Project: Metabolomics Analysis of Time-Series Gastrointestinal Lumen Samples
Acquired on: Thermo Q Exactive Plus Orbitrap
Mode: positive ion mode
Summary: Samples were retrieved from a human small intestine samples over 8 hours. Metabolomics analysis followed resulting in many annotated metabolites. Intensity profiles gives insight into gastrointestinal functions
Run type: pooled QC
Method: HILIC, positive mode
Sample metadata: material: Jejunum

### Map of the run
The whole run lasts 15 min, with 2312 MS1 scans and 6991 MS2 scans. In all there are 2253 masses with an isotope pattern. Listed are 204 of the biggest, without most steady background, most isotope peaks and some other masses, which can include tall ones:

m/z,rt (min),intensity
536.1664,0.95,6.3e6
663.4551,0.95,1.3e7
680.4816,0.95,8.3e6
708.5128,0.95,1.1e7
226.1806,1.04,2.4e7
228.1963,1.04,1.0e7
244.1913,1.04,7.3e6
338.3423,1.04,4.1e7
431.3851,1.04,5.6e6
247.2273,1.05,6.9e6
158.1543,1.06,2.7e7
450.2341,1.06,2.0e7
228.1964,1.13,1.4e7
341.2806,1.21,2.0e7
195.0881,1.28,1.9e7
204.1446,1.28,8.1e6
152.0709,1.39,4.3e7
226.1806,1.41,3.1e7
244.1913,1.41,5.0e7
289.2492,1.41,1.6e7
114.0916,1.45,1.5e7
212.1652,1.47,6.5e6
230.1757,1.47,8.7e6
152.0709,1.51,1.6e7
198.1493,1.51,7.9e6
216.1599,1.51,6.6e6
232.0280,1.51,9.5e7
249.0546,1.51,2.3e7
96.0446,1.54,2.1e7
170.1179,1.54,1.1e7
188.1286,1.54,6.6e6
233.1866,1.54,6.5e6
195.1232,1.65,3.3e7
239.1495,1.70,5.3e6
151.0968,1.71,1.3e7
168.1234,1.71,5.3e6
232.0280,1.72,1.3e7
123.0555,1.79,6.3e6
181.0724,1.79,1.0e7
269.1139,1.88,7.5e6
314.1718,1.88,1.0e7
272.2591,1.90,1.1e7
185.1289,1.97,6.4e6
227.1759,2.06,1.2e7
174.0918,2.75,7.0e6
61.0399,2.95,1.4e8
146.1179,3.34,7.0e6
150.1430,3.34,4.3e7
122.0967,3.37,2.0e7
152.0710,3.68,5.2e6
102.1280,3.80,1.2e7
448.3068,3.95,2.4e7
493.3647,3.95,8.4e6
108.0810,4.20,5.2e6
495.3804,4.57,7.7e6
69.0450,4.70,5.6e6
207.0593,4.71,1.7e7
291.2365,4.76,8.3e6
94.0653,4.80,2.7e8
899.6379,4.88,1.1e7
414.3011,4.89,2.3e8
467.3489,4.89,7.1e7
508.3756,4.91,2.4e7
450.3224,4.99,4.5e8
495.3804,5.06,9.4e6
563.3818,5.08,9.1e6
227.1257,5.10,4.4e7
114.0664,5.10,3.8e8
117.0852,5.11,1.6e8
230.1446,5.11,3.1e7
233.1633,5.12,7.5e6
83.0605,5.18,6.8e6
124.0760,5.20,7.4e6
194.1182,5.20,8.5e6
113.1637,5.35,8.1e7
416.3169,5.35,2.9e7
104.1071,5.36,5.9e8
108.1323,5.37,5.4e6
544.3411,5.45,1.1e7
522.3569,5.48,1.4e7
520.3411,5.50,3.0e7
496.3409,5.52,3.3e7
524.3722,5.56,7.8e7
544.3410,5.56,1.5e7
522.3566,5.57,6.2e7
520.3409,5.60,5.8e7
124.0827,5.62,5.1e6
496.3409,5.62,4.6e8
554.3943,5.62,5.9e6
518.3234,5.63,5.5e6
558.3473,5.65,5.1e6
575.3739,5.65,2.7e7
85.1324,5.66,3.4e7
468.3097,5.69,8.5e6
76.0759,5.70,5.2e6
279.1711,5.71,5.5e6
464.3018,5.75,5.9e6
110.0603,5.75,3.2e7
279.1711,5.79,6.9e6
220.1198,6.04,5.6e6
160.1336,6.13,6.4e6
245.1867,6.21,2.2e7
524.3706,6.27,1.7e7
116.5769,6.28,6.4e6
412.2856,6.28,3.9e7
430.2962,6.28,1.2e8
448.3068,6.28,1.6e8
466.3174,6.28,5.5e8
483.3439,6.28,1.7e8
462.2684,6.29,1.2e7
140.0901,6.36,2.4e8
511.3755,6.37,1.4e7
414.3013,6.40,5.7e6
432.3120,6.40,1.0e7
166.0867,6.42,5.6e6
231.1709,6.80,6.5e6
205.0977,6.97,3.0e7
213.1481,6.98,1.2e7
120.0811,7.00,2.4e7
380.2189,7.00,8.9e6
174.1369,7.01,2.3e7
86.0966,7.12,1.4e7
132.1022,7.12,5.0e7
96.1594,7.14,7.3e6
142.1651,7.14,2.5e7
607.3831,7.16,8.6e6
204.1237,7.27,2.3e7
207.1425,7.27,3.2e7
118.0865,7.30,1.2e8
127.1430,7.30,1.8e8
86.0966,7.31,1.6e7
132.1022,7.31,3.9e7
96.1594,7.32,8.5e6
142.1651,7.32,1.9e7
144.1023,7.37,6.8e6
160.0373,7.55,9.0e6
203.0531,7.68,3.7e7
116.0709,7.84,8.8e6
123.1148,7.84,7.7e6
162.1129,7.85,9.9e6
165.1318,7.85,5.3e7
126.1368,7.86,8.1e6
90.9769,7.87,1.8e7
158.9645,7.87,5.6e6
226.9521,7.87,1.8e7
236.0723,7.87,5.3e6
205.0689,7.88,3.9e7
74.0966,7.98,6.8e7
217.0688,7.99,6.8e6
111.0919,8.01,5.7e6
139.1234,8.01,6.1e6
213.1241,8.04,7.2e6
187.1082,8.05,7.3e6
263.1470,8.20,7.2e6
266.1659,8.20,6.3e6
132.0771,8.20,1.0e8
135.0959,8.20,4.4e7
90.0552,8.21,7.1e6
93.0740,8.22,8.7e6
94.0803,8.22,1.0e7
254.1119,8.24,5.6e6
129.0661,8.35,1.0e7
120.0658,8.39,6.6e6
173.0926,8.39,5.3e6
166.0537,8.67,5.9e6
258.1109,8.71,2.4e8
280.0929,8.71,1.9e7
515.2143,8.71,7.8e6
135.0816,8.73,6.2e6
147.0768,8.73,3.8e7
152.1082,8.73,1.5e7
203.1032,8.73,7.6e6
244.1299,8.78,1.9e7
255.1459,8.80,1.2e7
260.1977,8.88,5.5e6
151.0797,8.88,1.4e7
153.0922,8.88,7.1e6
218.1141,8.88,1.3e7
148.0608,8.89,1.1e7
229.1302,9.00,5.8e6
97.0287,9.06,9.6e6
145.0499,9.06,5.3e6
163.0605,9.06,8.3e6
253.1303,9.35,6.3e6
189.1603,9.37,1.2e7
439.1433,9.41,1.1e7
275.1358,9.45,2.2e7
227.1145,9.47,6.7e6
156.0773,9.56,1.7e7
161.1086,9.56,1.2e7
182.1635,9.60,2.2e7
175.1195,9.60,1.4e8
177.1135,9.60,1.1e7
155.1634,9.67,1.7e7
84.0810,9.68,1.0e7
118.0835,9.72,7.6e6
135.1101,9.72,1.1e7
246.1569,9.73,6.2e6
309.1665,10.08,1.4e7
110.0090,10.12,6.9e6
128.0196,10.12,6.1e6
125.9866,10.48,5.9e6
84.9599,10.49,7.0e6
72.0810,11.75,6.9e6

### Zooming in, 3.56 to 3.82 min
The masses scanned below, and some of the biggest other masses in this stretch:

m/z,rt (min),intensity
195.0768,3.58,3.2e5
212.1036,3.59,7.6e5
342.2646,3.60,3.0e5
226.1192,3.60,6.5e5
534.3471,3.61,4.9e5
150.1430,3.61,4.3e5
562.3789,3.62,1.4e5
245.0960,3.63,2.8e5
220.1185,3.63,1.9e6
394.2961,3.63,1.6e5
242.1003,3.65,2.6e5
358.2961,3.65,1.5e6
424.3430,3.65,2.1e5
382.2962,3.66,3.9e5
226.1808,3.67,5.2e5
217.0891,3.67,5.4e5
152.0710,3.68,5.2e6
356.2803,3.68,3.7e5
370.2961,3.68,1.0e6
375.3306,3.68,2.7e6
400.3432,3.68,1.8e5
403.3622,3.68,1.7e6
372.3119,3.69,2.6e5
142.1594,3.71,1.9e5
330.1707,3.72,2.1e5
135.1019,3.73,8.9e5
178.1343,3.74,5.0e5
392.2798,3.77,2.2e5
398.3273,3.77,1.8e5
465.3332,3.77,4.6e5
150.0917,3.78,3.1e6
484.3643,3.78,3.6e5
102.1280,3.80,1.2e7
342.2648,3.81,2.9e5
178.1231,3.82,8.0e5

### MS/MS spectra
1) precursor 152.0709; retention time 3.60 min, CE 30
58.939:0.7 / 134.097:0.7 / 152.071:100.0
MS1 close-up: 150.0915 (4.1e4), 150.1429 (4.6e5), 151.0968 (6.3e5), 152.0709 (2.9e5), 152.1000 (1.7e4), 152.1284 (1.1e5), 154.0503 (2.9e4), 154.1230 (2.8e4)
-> Tentative composition C8H10NO2+. This scan alone may not settle the call.

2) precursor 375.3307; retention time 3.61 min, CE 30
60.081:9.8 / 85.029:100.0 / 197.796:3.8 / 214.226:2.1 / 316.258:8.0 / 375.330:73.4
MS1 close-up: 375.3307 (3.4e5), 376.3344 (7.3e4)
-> Small ions: 85.029 C4H5O2+, 60.081 C3H10N+.

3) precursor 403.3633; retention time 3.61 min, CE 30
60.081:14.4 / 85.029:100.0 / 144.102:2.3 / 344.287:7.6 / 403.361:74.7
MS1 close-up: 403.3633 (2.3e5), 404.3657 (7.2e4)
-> Small ions: 85.029 C4H5O2+, 60.081 C3H10N+.

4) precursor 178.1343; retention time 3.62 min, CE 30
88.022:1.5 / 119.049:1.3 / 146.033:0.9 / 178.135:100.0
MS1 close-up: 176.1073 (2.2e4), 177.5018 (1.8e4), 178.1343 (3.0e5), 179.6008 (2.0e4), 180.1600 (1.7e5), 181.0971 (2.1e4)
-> Tentative composition C10H16N3+.

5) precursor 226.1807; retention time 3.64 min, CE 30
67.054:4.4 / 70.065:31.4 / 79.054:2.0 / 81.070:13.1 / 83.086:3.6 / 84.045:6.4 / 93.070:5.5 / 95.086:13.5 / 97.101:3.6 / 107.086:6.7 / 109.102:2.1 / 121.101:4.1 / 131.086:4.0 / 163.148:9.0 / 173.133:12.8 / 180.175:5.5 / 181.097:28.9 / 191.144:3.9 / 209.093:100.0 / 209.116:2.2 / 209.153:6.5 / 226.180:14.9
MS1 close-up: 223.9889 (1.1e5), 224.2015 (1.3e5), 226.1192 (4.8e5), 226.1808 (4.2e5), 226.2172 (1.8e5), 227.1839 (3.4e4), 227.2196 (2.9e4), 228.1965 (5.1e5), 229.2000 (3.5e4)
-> The ion is C13H24NO2+. This scan alone may not settle the call. The spectrum may be mixed.

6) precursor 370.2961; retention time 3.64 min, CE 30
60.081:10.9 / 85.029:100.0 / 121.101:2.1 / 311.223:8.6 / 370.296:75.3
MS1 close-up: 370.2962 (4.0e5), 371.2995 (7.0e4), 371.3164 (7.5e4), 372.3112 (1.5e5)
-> Ion C21H40NO4+, likely [M]+ of C21H40NO4; structure open. Class: Fatty Acyls.

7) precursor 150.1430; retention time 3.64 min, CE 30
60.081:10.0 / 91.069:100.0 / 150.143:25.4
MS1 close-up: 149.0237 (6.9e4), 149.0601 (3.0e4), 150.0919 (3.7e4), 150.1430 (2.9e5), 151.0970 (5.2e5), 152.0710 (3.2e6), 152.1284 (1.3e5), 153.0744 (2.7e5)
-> Precursor loses C3H9N to 91.069.

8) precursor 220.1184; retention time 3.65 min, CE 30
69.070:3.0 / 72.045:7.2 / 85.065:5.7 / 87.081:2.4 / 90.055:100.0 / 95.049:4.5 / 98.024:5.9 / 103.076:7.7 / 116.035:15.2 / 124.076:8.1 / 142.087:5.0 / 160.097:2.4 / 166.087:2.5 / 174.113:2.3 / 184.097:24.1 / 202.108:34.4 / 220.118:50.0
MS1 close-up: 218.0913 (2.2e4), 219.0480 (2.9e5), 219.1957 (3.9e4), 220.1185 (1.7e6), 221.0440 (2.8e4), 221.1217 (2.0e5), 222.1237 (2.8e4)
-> Losses: H2O (water) to 202.108, H4O2 (two waters) to 184.097. Level 2: pantothenic acid | C9H17NO5 | [M+H]+ | CC(C)(CO)C(O)C(=O)NCCC(=O)O. Belongs to Organic oxygen compounds / Organooxygen compounds.

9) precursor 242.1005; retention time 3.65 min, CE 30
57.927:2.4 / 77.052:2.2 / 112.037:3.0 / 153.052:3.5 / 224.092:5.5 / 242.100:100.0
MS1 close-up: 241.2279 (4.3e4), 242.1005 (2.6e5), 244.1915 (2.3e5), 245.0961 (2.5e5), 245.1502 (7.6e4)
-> Elutes with scan 8, and together they fit one molecule, C9H17NO5, as [M+H]+ there and [M+Na]+ here. Tentatively pantothenic acid, CC(C)(CO)C(O)C(=O)NCCC(=O)O (C9H17NO5, [M+Na]+).

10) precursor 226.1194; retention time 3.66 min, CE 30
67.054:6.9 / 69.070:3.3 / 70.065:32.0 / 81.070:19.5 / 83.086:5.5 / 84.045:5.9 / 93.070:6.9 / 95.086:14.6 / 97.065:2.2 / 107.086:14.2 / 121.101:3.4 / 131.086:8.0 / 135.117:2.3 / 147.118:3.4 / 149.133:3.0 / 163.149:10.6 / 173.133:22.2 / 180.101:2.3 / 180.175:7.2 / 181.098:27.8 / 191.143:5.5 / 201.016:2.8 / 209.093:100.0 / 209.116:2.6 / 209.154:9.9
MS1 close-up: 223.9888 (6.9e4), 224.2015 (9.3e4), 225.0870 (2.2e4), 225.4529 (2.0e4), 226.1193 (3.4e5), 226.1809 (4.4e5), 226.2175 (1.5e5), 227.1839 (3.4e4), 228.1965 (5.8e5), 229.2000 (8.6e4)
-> Peaks explained: 209.093 C10H13N2O3+, 181.098 C9H13N2O2+, 70.065 C4H8N+. Ion C10H16N3O3+, likely [M+H]+ of C10H15N3O3; structure open. Class: Carboxylic acids and derivatives. The spectrum may be mixed.
Chance of each structure for C10H15N3O3 [M+H]+:
- 5-oxo-N-(pyrrolidine-2-carbonyl)pyrrolidine-2-carboxamide, O=C1CCC(C(=O)NC(=O)C2CCCN2)N1 0.09
- NC(=O)C1CCCN1C(=O)C1CCC(=O)N1 0.05
- NC(=O)CCC1NC(=O)C2CCCN2C1=O (in silico) 0.04
- other 0.82

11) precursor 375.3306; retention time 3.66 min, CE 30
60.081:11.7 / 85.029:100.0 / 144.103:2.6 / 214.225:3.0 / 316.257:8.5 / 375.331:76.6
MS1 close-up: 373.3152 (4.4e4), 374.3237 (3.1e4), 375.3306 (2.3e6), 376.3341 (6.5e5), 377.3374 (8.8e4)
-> Small ions: 85.029 C4H5O2+, 60.081 C3H10N+.

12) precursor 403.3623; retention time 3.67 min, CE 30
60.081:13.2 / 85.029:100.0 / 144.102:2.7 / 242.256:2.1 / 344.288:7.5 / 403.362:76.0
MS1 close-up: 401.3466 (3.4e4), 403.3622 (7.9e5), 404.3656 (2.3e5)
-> Small ions: 85.029 C4H5O2+, 60.081 C3H10N+.

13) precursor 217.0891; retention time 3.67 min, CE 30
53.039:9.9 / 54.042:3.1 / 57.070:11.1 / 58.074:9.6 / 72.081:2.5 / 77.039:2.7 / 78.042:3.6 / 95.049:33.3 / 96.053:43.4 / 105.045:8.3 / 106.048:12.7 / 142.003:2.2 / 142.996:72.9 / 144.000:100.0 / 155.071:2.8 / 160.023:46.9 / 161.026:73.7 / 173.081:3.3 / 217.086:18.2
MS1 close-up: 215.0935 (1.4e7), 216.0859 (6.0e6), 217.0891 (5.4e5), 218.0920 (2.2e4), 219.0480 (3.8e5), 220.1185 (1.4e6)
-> Reads as magnesium adduct ion (MgC4H16N3O4Na+).

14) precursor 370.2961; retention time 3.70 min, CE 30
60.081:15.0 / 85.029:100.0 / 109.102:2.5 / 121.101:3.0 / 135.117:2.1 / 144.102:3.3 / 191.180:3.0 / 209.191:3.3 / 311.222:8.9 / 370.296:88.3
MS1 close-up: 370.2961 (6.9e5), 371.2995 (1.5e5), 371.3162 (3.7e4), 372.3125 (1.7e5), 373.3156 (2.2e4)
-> Fragment formulas: 311.222 C18H31O4+, 85.029 C4H5O2+, 60.081 C3H10N+. Ion C21H40NO4+, likely [M]+ of C21H40NO4; structure open. Class: Fatty Acyls.

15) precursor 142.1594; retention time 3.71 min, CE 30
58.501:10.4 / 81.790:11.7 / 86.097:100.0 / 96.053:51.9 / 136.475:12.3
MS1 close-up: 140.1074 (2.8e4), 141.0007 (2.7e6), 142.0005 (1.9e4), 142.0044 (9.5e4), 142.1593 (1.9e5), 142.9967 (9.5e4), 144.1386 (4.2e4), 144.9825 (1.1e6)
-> The ion is C9H20N+.

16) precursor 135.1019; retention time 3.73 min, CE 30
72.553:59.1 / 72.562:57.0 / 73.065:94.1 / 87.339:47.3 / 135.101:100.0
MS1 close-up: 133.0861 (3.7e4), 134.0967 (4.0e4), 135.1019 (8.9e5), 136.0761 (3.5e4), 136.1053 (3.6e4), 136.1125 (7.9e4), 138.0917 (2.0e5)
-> The ion is C6H15O3+. This scan alone may not settle the call.

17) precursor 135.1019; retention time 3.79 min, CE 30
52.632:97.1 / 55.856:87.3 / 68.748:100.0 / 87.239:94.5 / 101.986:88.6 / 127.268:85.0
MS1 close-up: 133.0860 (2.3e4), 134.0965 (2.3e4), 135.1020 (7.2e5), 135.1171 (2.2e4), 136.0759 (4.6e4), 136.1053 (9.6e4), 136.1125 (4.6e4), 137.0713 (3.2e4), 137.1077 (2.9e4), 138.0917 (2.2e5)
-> The ion is C6H15O3+. This scan alone may not settle the call. Some main peaks are unassigned, so the spectrum may be mixed.

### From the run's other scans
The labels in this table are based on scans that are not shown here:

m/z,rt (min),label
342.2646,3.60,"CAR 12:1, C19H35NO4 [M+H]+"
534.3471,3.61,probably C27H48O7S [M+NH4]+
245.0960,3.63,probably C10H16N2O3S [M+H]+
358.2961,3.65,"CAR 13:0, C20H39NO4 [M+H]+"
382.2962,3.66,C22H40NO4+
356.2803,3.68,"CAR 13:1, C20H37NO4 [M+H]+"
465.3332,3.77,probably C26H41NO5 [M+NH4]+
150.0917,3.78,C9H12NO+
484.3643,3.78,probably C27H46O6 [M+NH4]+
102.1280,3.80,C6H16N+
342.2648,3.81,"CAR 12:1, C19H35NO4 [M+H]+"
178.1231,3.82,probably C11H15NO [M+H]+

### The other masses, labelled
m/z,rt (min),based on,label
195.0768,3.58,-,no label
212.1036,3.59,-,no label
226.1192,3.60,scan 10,probably C10H15N3O3 [M+H]+ (the spectrum may be mixed)
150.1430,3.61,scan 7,no label
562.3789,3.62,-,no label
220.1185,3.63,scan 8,"putatively pantothenic acid, C9H17NO5 [M+H]+"
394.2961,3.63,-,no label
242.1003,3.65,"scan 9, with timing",probably [M+Na]+ of the molecule that gives 220.1185 (putatively pantothenic acid)
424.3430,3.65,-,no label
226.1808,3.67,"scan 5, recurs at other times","probably C13H24NO2+ (the spectrum may be mixed) (perhaps background, or a peak's tail)"
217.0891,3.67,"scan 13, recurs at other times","probably a magnesium adduct ion (perhaps background, or a peak's tail)"
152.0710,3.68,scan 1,tentatively C8H10NO2+
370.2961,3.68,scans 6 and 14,probably C21H40NO4 [M]+
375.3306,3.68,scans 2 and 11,no label
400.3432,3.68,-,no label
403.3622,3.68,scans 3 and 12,no label
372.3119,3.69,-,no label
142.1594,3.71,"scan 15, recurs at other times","C9H20N+ (perhaps background, or a peak's tail)"
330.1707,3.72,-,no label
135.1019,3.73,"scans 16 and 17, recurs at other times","probably C6H15O3+ (perhaps background, or a peak's tail)"
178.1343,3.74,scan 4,tentatively C10H16N3+
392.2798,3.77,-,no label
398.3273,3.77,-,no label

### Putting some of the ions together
- At 3.63 min, 2 masses probably come from one molecule, putatively pantothenic acid (C9H17NO5): 220.1185 [M+H]+ and 242.1003 [M+Na]+.